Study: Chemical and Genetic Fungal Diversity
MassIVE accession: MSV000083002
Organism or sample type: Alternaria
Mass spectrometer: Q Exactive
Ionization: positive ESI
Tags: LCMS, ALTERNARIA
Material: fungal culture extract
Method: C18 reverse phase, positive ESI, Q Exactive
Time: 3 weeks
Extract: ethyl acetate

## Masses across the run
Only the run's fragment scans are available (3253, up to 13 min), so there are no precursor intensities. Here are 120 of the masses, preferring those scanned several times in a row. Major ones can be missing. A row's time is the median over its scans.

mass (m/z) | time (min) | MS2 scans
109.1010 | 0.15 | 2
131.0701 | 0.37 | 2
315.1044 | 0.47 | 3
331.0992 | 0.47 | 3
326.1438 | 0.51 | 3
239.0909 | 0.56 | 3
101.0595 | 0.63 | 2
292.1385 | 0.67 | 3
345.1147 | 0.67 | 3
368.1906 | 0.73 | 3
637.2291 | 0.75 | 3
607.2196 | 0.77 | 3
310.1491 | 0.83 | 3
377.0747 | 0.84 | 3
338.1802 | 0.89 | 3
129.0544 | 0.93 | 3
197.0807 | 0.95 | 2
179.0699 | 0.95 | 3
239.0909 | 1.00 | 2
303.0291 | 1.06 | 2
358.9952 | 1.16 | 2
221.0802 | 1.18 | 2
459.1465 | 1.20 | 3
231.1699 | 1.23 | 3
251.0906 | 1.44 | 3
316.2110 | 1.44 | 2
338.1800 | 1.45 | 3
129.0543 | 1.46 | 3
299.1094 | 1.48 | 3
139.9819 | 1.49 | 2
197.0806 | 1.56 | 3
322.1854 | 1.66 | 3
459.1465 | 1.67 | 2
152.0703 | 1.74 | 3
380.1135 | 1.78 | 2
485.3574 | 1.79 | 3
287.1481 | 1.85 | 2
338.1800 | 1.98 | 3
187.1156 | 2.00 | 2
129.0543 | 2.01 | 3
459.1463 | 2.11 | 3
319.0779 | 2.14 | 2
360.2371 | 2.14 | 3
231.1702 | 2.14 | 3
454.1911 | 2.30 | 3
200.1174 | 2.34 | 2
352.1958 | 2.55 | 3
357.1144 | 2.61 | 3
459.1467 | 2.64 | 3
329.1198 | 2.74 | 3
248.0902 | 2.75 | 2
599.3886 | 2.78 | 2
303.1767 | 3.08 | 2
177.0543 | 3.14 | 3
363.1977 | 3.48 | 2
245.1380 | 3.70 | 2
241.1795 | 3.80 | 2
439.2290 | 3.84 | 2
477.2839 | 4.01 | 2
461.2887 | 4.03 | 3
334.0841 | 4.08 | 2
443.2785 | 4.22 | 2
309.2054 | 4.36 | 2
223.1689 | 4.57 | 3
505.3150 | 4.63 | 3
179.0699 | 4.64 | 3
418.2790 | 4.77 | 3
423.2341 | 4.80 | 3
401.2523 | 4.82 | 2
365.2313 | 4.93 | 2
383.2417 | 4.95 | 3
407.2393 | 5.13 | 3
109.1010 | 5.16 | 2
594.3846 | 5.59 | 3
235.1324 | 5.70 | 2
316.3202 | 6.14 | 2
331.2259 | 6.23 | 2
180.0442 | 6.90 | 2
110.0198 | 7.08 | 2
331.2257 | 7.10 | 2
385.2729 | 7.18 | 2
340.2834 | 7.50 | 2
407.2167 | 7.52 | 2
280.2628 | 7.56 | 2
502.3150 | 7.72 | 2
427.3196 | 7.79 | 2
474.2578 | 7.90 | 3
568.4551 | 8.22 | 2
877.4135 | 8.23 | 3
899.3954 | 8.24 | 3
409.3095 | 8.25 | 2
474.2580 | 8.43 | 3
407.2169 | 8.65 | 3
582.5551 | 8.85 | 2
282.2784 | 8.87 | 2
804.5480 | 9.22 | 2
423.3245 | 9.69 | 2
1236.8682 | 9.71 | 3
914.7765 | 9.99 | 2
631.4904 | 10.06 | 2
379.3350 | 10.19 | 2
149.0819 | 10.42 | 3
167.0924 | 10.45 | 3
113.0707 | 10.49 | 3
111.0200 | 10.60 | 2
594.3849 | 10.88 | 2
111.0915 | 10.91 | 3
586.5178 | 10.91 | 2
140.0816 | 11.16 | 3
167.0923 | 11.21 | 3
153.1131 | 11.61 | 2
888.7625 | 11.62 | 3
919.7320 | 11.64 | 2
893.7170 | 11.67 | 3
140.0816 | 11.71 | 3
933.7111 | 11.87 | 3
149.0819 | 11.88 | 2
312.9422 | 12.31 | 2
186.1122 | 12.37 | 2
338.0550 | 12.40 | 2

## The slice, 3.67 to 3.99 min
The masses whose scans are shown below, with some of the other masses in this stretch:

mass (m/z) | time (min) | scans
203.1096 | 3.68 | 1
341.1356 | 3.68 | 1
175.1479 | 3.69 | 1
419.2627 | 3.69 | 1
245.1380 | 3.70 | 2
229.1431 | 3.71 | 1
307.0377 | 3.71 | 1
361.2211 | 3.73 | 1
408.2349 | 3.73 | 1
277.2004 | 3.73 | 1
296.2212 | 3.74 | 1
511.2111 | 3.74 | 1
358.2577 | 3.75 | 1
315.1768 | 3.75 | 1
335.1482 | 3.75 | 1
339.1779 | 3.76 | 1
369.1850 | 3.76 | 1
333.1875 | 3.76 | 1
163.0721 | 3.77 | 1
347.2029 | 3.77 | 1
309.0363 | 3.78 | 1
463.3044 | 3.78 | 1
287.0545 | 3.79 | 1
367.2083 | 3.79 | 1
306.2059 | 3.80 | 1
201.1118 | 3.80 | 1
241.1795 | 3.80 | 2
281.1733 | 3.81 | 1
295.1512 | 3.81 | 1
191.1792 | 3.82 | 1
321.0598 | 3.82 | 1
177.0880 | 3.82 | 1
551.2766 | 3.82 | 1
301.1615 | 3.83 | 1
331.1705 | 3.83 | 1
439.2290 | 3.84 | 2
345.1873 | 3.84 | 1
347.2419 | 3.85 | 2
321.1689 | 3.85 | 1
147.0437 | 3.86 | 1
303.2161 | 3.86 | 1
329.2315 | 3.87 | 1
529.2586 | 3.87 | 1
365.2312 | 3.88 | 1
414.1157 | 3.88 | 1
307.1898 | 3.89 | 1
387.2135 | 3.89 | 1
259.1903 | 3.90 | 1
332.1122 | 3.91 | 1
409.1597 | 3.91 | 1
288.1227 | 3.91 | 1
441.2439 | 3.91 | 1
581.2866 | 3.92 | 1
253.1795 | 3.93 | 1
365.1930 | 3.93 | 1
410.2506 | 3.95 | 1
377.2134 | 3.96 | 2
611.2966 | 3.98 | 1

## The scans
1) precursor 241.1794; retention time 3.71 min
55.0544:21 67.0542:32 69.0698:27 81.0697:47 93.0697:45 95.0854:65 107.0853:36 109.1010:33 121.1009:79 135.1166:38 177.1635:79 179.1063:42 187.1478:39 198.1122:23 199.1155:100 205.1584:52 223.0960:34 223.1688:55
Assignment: Ion formula C14H25O3+; adduct and structure open.
Peak assignments:
- m/z 223.1688 C14H23O2+ (H2O lost)
- m/z 205.1584 C14H21O+ (2 H2O lost)
- m/z 187.1478 C14H19+ (3 H2O lost)
- m/z 179.1063 C11H15O2+
- m/z 177.1635 C13H21+ (CH2O2 + H2O lost)
- m/z 135.1166 C10H15+ (C4H10O3 lost)
- m/z 109.1010 C8H13+ (C6H12O3 lost)
- m/z 107.0853 C8H11+ (C6H14O3 lost)
- m/z 95.0854 C7H11+ (C7H14O3 lost)
- m/z 93.0697 C7H9+ (C7H16O3 lost)
- m/z 81.0697 C6H9+ (C8H16O3 lost)
- m/z 69.0698 C5H9+ (C9H16O3 lost)
- m/z 67.0542 C5H7+ (C9H18O3 lost)
- m/z 55.0544 C4H7+ (C10H18O3 lost)

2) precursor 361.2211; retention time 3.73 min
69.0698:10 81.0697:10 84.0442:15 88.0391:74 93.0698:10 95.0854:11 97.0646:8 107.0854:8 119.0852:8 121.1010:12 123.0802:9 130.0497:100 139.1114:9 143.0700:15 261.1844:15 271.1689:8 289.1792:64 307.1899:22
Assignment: Best ion formula, uncertain: C18H33O7+. Another ion of the same compound would help confirm this. Much of the strong signal is not assigned to this ion.

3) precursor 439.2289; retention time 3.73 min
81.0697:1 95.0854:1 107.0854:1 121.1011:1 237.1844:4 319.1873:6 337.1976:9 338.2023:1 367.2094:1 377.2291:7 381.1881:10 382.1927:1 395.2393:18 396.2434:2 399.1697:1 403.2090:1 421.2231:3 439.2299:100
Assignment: Ion C21H36NaO8+, likely [M+Na]+ of C21H36O8; structure open.
Peak assignments:
- m/z 439.2299 C21H36NaO8+ precursor
- m/z 395.2393 C20H36NaO6+ (CO2 lost)
- m/z 381.1881 C18H30NaO7+ (C3H6O lost)
- m/z 377.2291 C20H34NaO5+ (CH2O3 lost)
- m/z 337.1976 C17H30NaO5+ (C4H6O3 lost)
- m/z 319.1873 C17H28NaO4+ (C4H8O4 lost)
- m/z 237.1844 C15H25O2+
- m/z 107.0854 C8H11+
- m/z 95.0854 C7H11+
- m/z 81.0697 C6H9+

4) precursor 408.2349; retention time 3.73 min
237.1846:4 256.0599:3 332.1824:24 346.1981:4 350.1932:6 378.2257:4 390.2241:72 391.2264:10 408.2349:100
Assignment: Best ion formula, uncertain: C20H35NNaO6+.
Peak assignments:
- m/z 408.2349 C20H35NNaO6+ precursor
- m/z 390.2241 C20H33NNaO5+ (H2O lost)
- m/z 350.1932 C17H29NNaO5+ (C3H6O lost)
- m/z 346.1981 C18H29NNaO4+ (C2H6O2 lost)
- m/z 332.1824 C17H27NNaO4+ (C3H8O2 lost)
- m/z 237.1846 C15H25O2+ (C5H10NNaO4 lost)

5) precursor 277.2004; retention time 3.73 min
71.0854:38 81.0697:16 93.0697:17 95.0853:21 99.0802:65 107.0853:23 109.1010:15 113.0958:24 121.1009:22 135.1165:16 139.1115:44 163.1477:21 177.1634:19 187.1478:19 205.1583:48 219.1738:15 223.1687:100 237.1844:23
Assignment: Ion C14H29O5+, likely [M+H]+ of C14H28O5; structure open.
Peak assignments:
- m/z 223.1687 C14H23O2+ (3 H2O lost)
- m/z 205.1583 C14H21O+
- m/z 187.1478 C14H19+
- m/z 177.1634 C13H21+
- m/z 163.1477 C12H19+
- m/z 139.1115 C9H15O+
- m/z 135.1165 C10H15+
- m/z 113.0958 C7H13O+ (C7H16O4 lost)
- m/z 109.1010 C8H13+
- m/z 107.0853 C8H11+
- m/z 99.0802 C6H11O+ (C8H18O4 lost)
- m/z 95.0853 C7H11+
- m/z 93.0697 C7H9+
- m/z 81.0697 C6H9+
- m/z 71.0854 C5H11+

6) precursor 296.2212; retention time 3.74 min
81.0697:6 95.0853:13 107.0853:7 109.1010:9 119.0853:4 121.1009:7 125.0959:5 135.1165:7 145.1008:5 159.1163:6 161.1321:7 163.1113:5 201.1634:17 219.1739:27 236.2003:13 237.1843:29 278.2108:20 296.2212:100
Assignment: Ion formula C17H30NO3+; adduct and structure open.
Peak assignments:
- m/z 296.2212 C17H30NO3+ precursor
- m/z 278.2108 C17H28NO2+ (H2O lost)
- m/z 237.1843 C15H25O2+ (C2H5NO lost)
- m/z 236.2003 C15H26NO+ (C2H4O2 lost)
- m/z 219.1739 C15H23O+ (C2H7NO2 lost)
- m/z 201.1634 C15H21+
- m/z 163.1113 C11H15O+ (C6H15NO2 lost)
- m/z 161.1321 C12H17+ (C5H13NO3 lost)
- m/z 159.1163 C12H15+
- m/z 145.1008 C11H13+
- m/z 135.1165 C10H15+ (C7H15NO3 lost)
- m/z 125.0959 C8H13O+ (C9H17NO2 lost)
- m/z 119.0853 C9H11+ (C8H19NO3 lost)
- m/z 109.1010 C8H13+ (C9H17NO3 lost)
- m/z 107.0853 C8H11+ (C9H19NO3 lost)
- m/z 95.0853 C7H11+
- m/z 81.0697 C6H9+

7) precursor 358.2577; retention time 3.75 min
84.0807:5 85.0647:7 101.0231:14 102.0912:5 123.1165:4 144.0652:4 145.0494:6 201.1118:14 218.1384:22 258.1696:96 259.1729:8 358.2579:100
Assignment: Ion C19H36NO5+, likely [M+H]+ of C19H35NO5; structure open.
Peak assignments:
- m/z 358.2579 C19H36NO5+ precursor
- m/z 258.1696 C13H24NO4+ (C6H12O lost)
- m/z 218.1384 C10H20NO4+ (C9H16O lost)
- m/z 201.1118 C10H17O4+ (C9H19NO lost)
- m/z 145.0494 C6H9O4+
- m/z 144.0652 C6H10NO3+
- m/z 123.1165 C9H15+
- m/z 102.0912 C5H12NO+
- m/z 101.0231 C4H5O3+
- m/z 85.0647 C5H9O+
- m/z 84.0807 C5H10N+
Possible structures for C19H35NO5 [M+H]+ (probability):
- CCCCOC(=O)CCC(=O)OCCN1C(C)(C)CC(O)CC1(C)C (in silico), p=20%
- CC(C)COC(=O)CCC(=O)OCCN1C(C)(C)CC(O)CC1(C)C (in silico), p=3%
- something else, p=77%

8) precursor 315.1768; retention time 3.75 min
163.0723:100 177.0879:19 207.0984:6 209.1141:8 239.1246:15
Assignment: Ion formula C12H23N6O4+; adduct and structure open. Another ion of the same compound would help confirm this.
Peak assignments:
- m/z 239.1246 C9H15N6O2+ (C3H8O2 lost)
- m/z 209.1141 C8H13N6O+ (C4H10O3 lost)
- m/z 163.0723 C6H7N6+

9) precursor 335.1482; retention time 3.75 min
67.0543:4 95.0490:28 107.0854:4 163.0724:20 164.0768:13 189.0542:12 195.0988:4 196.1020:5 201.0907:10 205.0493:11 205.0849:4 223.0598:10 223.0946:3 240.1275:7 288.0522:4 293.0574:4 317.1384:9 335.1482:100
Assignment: Best ion formula, uncertain: C18H23O6+.
Peak assignments:
- m/z 335.1482 C18H23O6+ precursor
- m/z 317.1384 C18H21O5+ (H2O lost)
- m/z 223.0598 C11H11O5+ (C7H12O lost)
- m/z 205.0849 C12H13O3+ (C6H10O3 lost)
- m/z 205.0493 C11H9O4+ (C7H14O2 lost)
- m/z 201.0907 C13H13O2+ (C5H10O4 lost)
- m/z 189.0542 C11H9O3+ (C7H14O3 lost)
- m/z 107.0854 C8H11+
- m/z 95.0490 C6H7O+
- m/z 67.0543 C5H7+

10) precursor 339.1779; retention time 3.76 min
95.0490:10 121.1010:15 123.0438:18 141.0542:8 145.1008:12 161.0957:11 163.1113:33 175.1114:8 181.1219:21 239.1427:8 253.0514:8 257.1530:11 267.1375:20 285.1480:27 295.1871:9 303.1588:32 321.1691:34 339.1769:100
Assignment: Precursor loses CO2 to 295.1871. Low-mass fragments fit 163.1113 C11H15O+, 145.1008 C11H13+, 141.0542 C7H9O3+, 123.0438 C7H7O2+, 95.0490 C6H7O+.

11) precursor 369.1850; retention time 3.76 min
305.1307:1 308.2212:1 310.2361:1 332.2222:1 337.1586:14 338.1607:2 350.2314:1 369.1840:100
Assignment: [M+Na]+ of C13H26N6O5; best candidate, uncertain: COCNc1nc(N(COC)COC)nc(N(COC)COC)n1. Another ion of the same compound would help confirm this.
Peak assignments:
- m/z 369.1840 C13H26N6NaO5+ precursor
- m/z 337.1586 C12H22N6NaO4+ (CH4O lost)

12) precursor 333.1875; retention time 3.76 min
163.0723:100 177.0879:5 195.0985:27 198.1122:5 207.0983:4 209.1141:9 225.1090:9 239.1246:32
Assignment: Ion C12H25N6O5+, likely [M+H]+ of C12H24N6O5; structure open.
Peak assignments:
- m/z 239.1246 C9H15N6O2+
- m/z 177.0879 C7H9N6+
- m/z 163.0723 C6H7N6+
Possible structures for C12H24N6O5 [M+H]+ (probability):
- COCN(COC)c1nc(NCO)nc(N(COC)COC)n1, p=47%
- COCNc1nc(N(CO)COC)nc(N(COC)COC)n1, p=30%
- something else, p=23%

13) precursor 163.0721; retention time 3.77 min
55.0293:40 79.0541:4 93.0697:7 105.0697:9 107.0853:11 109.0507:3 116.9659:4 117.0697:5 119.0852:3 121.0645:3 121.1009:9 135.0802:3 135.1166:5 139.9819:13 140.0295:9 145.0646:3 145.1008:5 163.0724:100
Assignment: Low-mass fragments fit 121.0645 C8H9O+, 109.0507 C4H5N4+, 107.0853 C8H11+, 93.0697 C7H9+, 79.0541 C6H7+, 55.0293 C2H3N2+.

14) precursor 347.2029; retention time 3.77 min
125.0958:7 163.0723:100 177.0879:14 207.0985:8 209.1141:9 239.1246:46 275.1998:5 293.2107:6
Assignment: Comes out with scan 11, and the two masses fit one molecule, C13H26N6O5, as [M+Na]+ there and [M+H]+ here. [M+H]+ of C13H26N6O5; best candidate, uncertain: COCNc1nc(N(COC)COC)nc(N(COC)COC)n1.
Peak assignments:
- m/z 177.0879 C7H9N6+
- m/z 163.0723 C6H7N6+
- m/z 125.0958 C8H13O+
Possible structures for C13H26N6O5 [M+H]+ (probability):
- COCNc1nc(N(COC)COC)nc(N(COC)COC)n1, p=68%
- something else, p=32%

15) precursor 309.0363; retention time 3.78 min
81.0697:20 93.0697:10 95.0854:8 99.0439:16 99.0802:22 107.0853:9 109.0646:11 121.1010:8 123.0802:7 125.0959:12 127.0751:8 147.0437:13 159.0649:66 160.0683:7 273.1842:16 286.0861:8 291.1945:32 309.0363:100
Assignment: Ion formula C15H10NaO6+; adduct and structure open. Another ion of the same compound would help confirm this.

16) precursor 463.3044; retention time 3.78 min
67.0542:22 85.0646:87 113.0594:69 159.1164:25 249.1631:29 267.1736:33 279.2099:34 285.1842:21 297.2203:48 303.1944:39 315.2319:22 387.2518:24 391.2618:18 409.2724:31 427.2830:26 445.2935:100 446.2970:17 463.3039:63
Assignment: Ion formula C27H43O6+; adduct and structure open.
Peak assignments:
- m/z 463.3039 C27H43O6+ precursor
- m/z 445.2935 C27H41O5+ (H2O lost)
- m/z 427.2830 C27H39O4+ (2 H2O lost)
- m/z 409.2724 C27H37O3+ (3 H2O lost)
- m/z 391.2618 C27H35O2+
- m/z 387.2518 C24H35O4+ (C3H8O2 lost)
- m/z 315.2319 C21H31O2+ (C6H12O4 lost)
- m/z 303.1944 C19H27O3+ (C8H16O3 lost)
- m/z 297.2203 C21H29O+ (C6H14O5 lost)
- m/z 285.1842 C19H25O2+ (C8H18O4 lost)
- m/z 249.1631 C19H21+
- m/z 159.1164 C12H15+
- m/z 113.0594 C6H9O2+
- m/z 85.0646 C5H9O+
- m/z 67.0542 C5H7+

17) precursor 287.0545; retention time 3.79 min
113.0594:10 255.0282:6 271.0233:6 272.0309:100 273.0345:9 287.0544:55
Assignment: Ion formula C15H11O6+; adduct and structure open.
Peak assignments:
- m/z 287.0544 C15H11O6+ precursor
- m/z 272.0309 C14H8O6+•

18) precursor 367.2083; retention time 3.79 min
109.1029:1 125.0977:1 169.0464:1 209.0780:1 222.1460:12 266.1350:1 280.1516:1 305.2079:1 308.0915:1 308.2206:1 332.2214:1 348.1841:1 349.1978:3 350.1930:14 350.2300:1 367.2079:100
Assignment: Best ion formula, uncertain: C18H32NaO6+.
Peak assignments:
- m/z 367.2079 C18H32NaO6+ precursor
- m/z 349.1978 C18H30NaO5+ (H2O lost)
- m/z 305.2079 C17H30NaO3+ (CH2O3 lost)
- m/z 209.0780 C9H14NaO4+ (C9H18O2 lost)
- m/z 169.0464 C6H10NaO4+ (C12H22O2 lost)

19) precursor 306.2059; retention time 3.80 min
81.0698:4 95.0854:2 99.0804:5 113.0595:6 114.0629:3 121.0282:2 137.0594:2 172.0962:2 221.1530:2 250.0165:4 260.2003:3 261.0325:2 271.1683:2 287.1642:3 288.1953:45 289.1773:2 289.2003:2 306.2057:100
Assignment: Ion formula C18H28NO3+; adduct and structure open.
Peak assignments:
- m/z 306.2057 C18H28NO3+ precursor
- m/z 288.1953 C18H26NO2+ (H2O lost)
- m/z 271.1683 C18H23O2+ (H2O + NH3 lost)
- m/z 260.2003 C17H26NO+ (CH2O2 lost)
- m/z 221.1530 C14H21O2+ (C4H7NO lost)
- m/z 172.0962 C8H14NO3+ (C10H14 lost)
- m/z 137.0594 C8H9O2+ (C10H19NO lost)
- m/z 121.0282 C7H5O2+ (C11H23NO lost)
- m/z 113.0595 C6H9O2+ (C12H19NO lost)
- m/z 99.0804 C6H11O+
- m/z 95.0854 C7H11+
- m/z 81.0698 C6H9+

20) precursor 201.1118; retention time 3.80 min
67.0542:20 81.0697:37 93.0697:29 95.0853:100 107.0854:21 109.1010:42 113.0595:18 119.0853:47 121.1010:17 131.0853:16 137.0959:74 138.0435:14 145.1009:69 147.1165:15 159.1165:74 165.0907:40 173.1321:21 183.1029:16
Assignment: Ion C10H17O4+, likely [M+H]+ of C10H16O4; structure open.
Peak assignments:
- m/z 165.0907 C10H13O2+ (2 H2O lost)
- m/z 137.0959 C9H13O+ (CH2O2 + H2O lost)
- m/z 119.0853 C9H11+
- m/z 113.0595 C6H9O2+ (C4H8O2 lost)
- m/z 109.1010 C8H13+ (C2H4O4 lost)
- m/z 107.0854 C8H11+ (C2H6O4 lost)
- m/z 95.0853 C7H11+ (C3H6O4 lost)
- m/z 93.0697 C7H9+ (C3H8O4 lost)
- m/z 81.0697 C6H9+ (C4H8O4 lost)
- m/z 67.0542 C5H7+ (C5H10O4 lost)

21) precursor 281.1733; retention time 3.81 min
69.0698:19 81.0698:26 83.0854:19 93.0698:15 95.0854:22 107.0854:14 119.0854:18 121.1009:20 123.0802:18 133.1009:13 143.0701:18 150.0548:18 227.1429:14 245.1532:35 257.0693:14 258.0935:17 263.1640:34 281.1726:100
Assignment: Ion formula C16H25O4+; adduct and structure open.
Peak assignments:
- m/z 281.1726 C16H25O4+ precursor
- m/z 263.1640 C16H23O3+ (H2O lost)
- m/z 245.1532 C16H21O2+ (2 H2O lost)
- m/z 227.1429 C16H19O+ (3 H2O lost)
- m/z 143.0701 C7H11O3+ (C9H14O lost)
- m/z 133.1009 C10H13+ (C6H12O4 lost)
- m/z 123.0802 C8H11O+ (C8H14O3 lost)
- m/z 119.0854 C9H11+ (C7H14O4 lost)
- m/z 107.0854 C8H11+ (C8H14O4 lost)
- m/z 95.0854 C7H11+ (C9H14O4 lost)
- m/z 93.0698 C7H9+ (C9H16O4 lost)
- m/z 83.0854 C6H11+ (C10H14O4 lost)
- m/z 81.0698 C6H9+
- m/z 69.0698 C5H9+

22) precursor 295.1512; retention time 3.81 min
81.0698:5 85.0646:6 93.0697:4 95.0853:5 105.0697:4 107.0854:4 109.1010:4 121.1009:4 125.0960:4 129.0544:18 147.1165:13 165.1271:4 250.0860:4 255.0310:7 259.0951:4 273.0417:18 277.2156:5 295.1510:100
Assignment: Ion formula C14H24NaO5+; adduct and structure open. Another ion of the same compound would help confirm this.
Peak assignments:
- m/z 295.1510 C14H24NaO5+ precursor
- m/z 165.1271 C11H17O+ (C3H7NaO4 lost)
- m/z 147.1165 C11H15+
- m/z 129.0544 C6H9O3+ (C8H15NaO2 lost)
- m/z 125.0960 C8H13O+ (C6H11NaO4 lost)
- m/z 109.1010 C8H13+ (C6H11NaO5 lost)
- m/z 107.0854 C8H11+ (C6H13NaO5 lost)
- m/z 105.0697 C8H9+
- m/z 95.0853 C7H11+
- m/z 93.0697 C7H9+
- m/z 85.0646 C5H9O+
- m/z 81.0698 C6H9+

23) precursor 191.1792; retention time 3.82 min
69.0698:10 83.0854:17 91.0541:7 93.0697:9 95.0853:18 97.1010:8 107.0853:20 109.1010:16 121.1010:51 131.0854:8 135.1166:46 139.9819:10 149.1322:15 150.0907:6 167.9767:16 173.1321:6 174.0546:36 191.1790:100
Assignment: Ion formula C14H23+; adduct and structure open.
Peak assignments:
- m/z 191.1790 C14H23+ precursor
- m/z 149.1322 C11H17+ (C3H6 lost)
- m/z 135.1166 C10H15+ (C4H8 lost)
- m/z 109.1010 C8H13+ (C6H10 lost)
- m/z 107.0853 C8H11+ (C6H12 lost)
- m/z 97.1010 C7H13+ (C7H10 lost)
- m/z 95.0853 C7H11+ (C7H12 lost)
- m/z 93.0697 C7H9+ (C7H14 lost)
- m/z 91.0541 C7H7+ (C7H16 lost)
- m/z 83.0854 C6H11+ (C8H12 lost)
- m/z 69.0698 C5H9+ (C9H14 lost)

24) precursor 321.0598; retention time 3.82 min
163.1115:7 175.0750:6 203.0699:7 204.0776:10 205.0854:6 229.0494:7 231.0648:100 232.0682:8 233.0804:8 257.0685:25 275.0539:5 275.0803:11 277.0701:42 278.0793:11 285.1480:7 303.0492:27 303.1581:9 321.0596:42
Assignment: [M+H]+ of C15H12O8; a weak lead is alternarian acid, COc1cc(O)c(C(=O)O)c(-c2c(C)cc(C(=O)O)oc2=O)c1 or something close to it.
Peak assignments:
- m/z 321.0596 C15H13O8+ precursor
- m/z 303.0492 C15H11O7+ (H2O lost)
- m/z 277.0701 C14H13O6+ (CO2 lost)
- m/z 275.0539 C14H11O6+ (CH2O2 lost)
- m/z 233.0804 C13H13O4+ (C2O4 lost)
- m/z 231.0648 C13H11O4+ (C2H2O4 lost)
- m/z 229.0494 C13H9O4+ (C2H4O4 lost)
- m/z 205.0854 C12H13O3+ (C3O5 lost)
- m/z 204.0776 C12H12O3+•
- m/z 203.0699 C12H11O3+ (C3H2O5 lost)
- m/z 175.0750 C11H11O2+ (C4H2O6 lost)
Possible structures for C15H12O8 [M+H]+ (probability):
- alternarian acid, COc1cc(O)c(C(=O)O)c(-c2c(C)cc(C(=O)O)oc2=O)c1, p=10%
- Alternatain B, COc1cc(O)c(C(=O)O)c(-c2cc(=O)oc(C(=O)O)c2C)c1, p=5%
- something else, p=85%

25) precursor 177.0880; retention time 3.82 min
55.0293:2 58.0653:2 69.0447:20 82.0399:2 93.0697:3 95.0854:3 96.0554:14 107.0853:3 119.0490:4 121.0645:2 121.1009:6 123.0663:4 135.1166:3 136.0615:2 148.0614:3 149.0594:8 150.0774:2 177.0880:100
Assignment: Ion formula C9H14NaO2+; adduct and structure open. Another ion of the same compound would help confirm this.

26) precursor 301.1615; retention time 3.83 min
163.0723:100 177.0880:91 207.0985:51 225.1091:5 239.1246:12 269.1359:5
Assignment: Ion C11H21N6O4+, likely [M+H]+ of C11H20N6O4; structure open.
Peak assignments:
- m/z 269.1359 C10H17N6O3+ (CH4O lost)
- m/z 239.1246 C9H15N6O2+ (C2H6O2 lost)
- m/z 225.1091 C8H13N6O2+ (C3H8O2 lost)
- m/z 207.0985 C8H11N6O+
- m/z 163.0723 C6H7N6+
Possible structures (probability):
- COCNc1nc(N(CO)COC)nc(N(CO)COC)n1 as [M+H-H2O]+, p=18%
- COCNc1nc(NC(C)=O)nc(N(COC)COC)n1 as [M+H]+, p=7%
- COCN(CO)c1nc(NCO)nc(N(COC)COC)n1 as [M+H-H2O]+, p=6%
- COCNc1nc(N(C)COC)nc(N(C=O)COC)n1 as [M+H]+, p=4%
- something else, p=65%

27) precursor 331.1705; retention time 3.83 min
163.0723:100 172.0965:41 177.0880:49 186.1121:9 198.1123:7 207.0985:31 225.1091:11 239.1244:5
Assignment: Best ion formula, uncertain: C12H23N6O5+.
Peak assignments:
- m/z 239.1244 C9H15N6O2+ (C3H8O3 lost)
- m/z 225.1091 C8H13N6O2+ (C4H10O3 lost)
- m/z 186.1121 C9H16NO3+ (C3H7N5O2 lost)
- m/z 177.0880 C7H9N6+
- m/z 172.0965 C8H14NO3+ (C4H9N5O2 lost)
- m/z 163.0723 C6H7N6+
Possible structures (probability):
- COCN(COC)c1nc(NC=O)nc(N(COC)COC)n1 as [M+H]+, p=8%
- COCN(CO)c1nc(N(CO)COC)nc(N(CO)COC)n1 as [M+H-H2O]+, p=6%
- COCN(CO)c1nc(N(CO)CO)nc(N(COC)COC)n1 as [M+H-H2O]+, p=3%
- something else, p=83%

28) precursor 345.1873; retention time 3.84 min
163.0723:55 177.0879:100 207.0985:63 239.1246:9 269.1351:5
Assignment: Best ion formula, uncertain: C15H30NaO7+. Another ion of the same compound would help confirm this.
Peak assignments:
- m/z 269.1351 C12H22NaO5+ (C3H8O2 lost)
- m/z 239.1246 C11H20NaO4+ (C4H10O3 lost)

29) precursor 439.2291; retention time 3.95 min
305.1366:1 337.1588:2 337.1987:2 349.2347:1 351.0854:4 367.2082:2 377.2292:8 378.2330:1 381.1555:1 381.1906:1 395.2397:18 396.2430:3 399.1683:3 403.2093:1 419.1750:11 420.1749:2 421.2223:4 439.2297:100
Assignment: Best ion formula, uncertain: C21H36NaO8+. Another ion of the same compound would help confirm this.

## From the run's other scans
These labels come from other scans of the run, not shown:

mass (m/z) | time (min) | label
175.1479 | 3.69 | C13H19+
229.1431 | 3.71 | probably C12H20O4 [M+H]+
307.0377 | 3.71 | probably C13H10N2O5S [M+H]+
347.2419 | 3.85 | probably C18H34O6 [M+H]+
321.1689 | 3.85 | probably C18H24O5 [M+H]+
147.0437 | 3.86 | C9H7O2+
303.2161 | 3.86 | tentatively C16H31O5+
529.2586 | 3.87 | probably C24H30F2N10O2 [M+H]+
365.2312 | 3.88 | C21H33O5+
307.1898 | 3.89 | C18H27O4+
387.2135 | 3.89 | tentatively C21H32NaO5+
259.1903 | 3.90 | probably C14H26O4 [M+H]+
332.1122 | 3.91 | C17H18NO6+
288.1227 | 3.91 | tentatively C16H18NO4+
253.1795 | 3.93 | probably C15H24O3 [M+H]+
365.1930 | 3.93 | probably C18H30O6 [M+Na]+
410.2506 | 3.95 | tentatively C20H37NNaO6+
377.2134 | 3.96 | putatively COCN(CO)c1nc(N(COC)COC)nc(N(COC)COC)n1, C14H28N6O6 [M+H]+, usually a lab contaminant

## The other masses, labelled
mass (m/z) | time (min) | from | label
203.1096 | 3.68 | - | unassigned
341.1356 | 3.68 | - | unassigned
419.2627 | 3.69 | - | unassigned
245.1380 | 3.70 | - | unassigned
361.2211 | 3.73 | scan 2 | tentatively C18H33O7+ (the spectrum may be mixed)
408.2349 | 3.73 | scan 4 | tentatively C20H35NNaO6+
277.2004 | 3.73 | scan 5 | probably C14H28O5 [M+H]+
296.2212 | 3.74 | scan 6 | C17H30NO3+
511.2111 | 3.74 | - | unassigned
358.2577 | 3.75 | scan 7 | probably C19H35NO5 [M+H]+
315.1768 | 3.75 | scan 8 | probably C12H23N6O4+
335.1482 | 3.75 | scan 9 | tentatively C18H23O6+
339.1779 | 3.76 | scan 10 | unassigned
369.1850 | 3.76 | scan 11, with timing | probably [M+Na]+ of the molecule that gives 347.2029 (tentatively COCNc1nc(N(COC)COC)nc(N(COC)COC)n1), usually a lab contaminant
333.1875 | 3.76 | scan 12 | probably C12H24N6O5 [M+H]+
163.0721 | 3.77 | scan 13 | unassigned
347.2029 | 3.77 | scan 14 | tentatively COCNc1nc(N(COC)COC)nc(N(COC)COC)n1, C13H26N6O5 [M+H]+, usually a lab contaminant
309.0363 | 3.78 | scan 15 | probably C15H10NaO6+
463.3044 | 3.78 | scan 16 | C27H43O6+
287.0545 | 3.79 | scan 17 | C15H11O6+
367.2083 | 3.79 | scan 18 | tentatively C18H32NaO6+
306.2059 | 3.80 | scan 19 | C18H28NO3+
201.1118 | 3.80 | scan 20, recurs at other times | probably C10H16O4 [M+H]+ (perhaps background, or a peak's tail)
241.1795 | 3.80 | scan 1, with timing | probably [M+H-2H2O]+ of the molecule that gives 277.2004 (C14H28O5)
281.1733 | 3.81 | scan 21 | C16H25O4+
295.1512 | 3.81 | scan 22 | probably C14H24NaO5+
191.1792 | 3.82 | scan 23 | C14H23+
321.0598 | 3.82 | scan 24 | tentatively alternarian acid or an isomer, C15H12O8 [M+H]+
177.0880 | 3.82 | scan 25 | probably C9H14NaO2+
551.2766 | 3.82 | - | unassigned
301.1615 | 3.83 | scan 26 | probably C11H20N6O4 [M+H]+
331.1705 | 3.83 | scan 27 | tentatively C12H23N6O5+
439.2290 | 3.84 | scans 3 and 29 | probably C21H36O8 [M+Na]+
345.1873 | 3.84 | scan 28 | tentatively C15H30NaO7+
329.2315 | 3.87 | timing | probably [M+H-H2O]+ of the molecule that gives 347.2419 (C18H34O6)
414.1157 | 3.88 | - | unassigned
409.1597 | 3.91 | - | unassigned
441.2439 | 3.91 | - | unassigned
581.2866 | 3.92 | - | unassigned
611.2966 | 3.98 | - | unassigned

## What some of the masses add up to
- At 3.73 min, 2 masses probably come from one molecule, C14H28O5: 277.2004 [M+H]+ and 241.1795 [M+H-2H2O]+.
- At 3.77 min, 2 masses probably come from one molecule, tentatively COCNc1nc(N(COC)COC)nc(N(COC)COC)n1 (C13H26N6O5), usually a lab contaminant: 347.2029 [M+H]+ and 369.1850 [M+Na]+.
- At 3.85 min, 2 masses probably come from one molecule, C18H34O6: 347.2419 [M+H]+ and 329.2315 [M+H-H2O]+.